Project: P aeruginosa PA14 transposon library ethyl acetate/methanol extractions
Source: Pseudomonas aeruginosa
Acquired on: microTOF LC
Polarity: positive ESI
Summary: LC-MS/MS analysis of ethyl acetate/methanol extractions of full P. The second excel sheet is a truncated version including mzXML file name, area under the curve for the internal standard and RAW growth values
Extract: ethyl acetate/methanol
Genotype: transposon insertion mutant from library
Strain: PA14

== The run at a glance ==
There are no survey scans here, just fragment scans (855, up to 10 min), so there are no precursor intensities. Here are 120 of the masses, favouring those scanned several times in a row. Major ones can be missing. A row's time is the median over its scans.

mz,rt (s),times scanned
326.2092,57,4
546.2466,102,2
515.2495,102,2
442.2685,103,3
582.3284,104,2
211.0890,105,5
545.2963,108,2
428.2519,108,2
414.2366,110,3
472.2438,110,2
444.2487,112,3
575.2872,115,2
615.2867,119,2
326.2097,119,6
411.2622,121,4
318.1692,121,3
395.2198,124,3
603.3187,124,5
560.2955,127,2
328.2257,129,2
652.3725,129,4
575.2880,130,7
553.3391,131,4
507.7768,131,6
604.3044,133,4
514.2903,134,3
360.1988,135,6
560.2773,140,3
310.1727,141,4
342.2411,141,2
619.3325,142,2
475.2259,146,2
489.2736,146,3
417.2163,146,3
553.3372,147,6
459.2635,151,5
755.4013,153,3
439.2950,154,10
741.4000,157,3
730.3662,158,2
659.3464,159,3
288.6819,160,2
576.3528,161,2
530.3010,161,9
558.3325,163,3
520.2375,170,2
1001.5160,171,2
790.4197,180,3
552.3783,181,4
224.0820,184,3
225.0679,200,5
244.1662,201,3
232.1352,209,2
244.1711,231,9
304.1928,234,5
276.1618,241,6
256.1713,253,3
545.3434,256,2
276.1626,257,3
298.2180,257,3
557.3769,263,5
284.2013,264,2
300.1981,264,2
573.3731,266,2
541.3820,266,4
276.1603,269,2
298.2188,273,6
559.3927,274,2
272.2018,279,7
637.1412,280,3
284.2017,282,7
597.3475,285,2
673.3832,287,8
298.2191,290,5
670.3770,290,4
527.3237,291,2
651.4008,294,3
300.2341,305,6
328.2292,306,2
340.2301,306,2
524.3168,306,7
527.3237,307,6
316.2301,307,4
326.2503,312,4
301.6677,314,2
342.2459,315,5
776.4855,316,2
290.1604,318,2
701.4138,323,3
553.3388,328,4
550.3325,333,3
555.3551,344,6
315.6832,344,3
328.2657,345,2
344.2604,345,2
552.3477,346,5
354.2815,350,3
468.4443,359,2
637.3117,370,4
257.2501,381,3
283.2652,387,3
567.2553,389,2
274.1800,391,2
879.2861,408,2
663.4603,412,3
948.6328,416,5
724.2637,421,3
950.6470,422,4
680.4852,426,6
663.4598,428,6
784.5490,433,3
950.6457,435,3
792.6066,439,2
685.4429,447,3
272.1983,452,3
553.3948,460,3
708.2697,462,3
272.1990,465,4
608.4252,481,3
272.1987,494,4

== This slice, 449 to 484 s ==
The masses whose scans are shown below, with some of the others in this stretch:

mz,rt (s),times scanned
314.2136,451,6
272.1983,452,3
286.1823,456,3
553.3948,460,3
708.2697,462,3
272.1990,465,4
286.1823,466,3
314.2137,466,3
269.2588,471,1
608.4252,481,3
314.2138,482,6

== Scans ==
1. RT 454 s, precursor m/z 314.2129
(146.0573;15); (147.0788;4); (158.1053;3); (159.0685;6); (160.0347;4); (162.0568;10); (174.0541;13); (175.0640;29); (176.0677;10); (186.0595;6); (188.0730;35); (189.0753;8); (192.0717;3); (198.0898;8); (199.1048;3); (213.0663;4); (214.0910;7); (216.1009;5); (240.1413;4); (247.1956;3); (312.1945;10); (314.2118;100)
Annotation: Reads as metal adduct ion.

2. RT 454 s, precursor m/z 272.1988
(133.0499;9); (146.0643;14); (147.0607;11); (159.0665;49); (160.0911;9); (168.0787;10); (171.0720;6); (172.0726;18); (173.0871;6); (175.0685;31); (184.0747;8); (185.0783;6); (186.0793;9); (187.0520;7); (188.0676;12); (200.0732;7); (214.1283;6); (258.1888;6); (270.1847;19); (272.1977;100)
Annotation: Likely magnesium adduct ion: MgC13H27N3Na+. This scan alone may not settle the call.

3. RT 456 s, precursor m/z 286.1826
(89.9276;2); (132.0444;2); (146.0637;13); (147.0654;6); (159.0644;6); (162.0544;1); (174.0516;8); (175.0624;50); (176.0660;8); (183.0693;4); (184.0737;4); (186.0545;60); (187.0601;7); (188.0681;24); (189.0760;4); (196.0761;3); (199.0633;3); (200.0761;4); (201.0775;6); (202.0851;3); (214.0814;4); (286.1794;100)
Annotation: Likely calcium adduct ion: CaC15H29NNa+.

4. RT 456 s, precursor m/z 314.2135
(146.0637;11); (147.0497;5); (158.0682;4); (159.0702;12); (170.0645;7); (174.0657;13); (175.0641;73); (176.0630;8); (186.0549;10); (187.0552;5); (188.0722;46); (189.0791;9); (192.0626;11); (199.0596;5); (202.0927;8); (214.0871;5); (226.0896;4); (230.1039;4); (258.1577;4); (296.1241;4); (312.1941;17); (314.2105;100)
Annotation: Reads as metal adduct ion.

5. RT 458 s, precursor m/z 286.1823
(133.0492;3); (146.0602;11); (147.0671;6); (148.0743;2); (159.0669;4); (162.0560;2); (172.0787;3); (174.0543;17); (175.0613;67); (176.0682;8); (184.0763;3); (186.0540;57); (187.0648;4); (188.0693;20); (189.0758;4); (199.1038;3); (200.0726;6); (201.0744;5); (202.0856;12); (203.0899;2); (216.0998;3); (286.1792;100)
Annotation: Likely calcium adduct ion: CaC15H29NNa+.

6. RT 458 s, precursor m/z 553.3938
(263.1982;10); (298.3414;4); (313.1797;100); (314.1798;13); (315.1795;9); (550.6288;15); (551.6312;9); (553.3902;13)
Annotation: Tentative composition C30H58NaO5S+. This scan alone may not settle the call.
Ranked candidates for C30H58O5S [M+Na]+:
- Didodecyl 3,3'-sulphinylbispropionate, CCCCCCCCCCCCOC(=O)CC[S+]([O-])CCC(=O)OCCCCCCCCCCCC (0.24)
- not listed (0.76)

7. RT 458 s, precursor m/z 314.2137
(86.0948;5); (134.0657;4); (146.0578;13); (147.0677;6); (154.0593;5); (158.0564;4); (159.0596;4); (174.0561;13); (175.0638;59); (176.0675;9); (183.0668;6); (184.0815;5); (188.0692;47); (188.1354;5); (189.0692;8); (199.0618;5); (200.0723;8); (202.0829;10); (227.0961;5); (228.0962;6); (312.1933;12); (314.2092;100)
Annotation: Reads as metal adduct ion.

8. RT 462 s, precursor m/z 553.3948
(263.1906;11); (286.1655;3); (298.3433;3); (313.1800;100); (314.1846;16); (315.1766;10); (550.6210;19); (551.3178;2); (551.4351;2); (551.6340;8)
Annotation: Tentative composition C30H58NaO5S+.
Ranked candidates for C30H58O5S [M+Na]+:
- Didodecyl 3,3'-sulphinylbispropionate, CCCCCCCCCCCCOC(=O)CC[S+]([O-])CCC(=O)OCCCCCCCCCCCC (0.37)
- not listed (0.63)

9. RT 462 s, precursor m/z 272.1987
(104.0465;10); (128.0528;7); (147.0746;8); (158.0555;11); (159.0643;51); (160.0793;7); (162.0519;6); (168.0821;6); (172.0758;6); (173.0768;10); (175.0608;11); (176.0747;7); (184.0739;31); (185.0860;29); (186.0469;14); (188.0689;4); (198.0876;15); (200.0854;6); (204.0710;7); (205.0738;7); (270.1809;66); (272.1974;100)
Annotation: Likely magnesium adduct ion: MgC13H27N3Na+. This scan alone may not settle the call.

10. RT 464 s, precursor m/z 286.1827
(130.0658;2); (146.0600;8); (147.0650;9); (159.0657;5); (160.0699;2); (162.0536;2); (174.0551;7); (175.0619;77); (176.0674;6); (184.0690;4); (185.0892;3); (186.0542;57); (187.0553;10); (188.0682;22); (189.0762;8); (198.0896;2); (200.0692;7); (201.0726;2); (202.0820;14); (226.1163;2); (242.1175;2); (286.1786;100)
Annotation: Likely calcium adduct ion: CaC15H29NNa+.

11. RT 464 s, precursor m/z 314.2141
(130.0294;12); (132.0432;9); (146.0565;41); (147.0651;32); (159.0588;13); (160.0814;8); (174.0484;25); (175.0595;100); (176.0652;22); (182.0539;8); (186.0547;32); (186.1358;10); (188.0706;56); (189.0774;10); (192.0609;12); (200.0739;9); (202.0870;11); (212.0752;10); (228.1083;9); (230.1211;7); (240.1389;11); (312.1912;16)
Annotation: Reads as metal adduct ion.

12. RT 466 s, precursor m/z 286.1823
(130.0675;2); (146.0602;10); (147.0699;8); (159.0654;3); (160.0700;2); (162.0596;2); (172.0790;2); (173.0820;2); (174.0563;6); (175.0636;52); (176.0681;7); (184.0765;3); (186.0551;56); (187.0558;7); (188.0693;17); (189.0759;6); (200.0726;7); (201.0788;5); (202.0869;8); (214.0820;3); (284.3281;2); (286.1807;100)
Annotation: Likely calcium adduct ion: CaC15H29NNa+.

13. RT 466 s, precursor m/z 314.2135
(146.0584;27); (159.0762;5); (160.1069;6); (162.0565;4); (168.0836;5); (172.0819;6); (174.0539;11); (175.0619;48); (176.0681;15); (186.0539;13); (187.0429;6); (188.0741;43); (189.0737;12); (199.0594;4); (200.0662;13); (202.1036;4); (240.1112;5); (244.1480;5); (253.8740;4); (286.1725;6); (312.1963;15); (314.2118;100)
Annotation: Reads as metal adduct ion.

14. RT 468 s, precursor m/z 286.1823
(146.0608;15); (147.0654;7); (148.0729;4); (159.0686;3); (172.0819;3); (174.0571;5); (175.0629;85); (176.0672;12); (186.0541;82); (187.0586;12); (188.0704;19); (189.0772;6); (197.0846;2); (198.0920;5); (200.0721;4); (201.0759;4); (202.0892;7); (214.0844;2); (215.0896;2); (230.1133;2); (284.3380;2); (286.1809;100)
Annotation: Likely calcium adduct ion: CaC15H29NNa+.

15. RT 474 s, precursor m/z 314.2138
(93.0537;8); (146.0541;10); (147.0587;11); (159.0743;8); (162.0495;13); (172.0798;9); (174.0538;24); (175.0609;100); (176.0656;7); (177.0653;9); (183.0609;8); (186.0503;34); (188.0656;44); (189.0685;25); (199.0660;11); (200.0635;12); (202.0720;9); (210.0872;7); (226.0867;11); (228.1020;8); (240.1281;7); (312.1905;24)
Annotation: Tentative composition C20H28NO2+. This scan alone may not settle the call.

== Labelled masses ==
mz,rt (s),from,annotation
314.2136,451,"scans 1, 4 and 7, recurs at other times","probably a metal adduct ion (perhaps background, or a peak's tail)"
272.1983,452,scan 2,probably a magnesium adduct ion
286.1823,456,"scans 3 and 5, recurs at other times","probably a calcium adduct ion (perhaps background, or a peak's tail)"
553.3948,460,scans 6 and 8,tentatively C30H58NaO5S+
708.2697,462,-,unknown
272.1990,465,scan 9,probably a magnesium adduct ion
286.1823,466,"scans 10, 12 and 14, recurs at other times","probably a calcium adduct ion (perhaps background, or a peak's tail)"
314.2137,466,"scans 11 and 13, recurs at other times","probably a metal adduct ion (perhaps background, or a peak's tail)"
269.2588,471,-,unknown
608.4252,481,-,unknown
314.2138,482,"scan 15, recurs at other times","tentatively C20H28NO2+ (perhaps background, or a peak's tail)"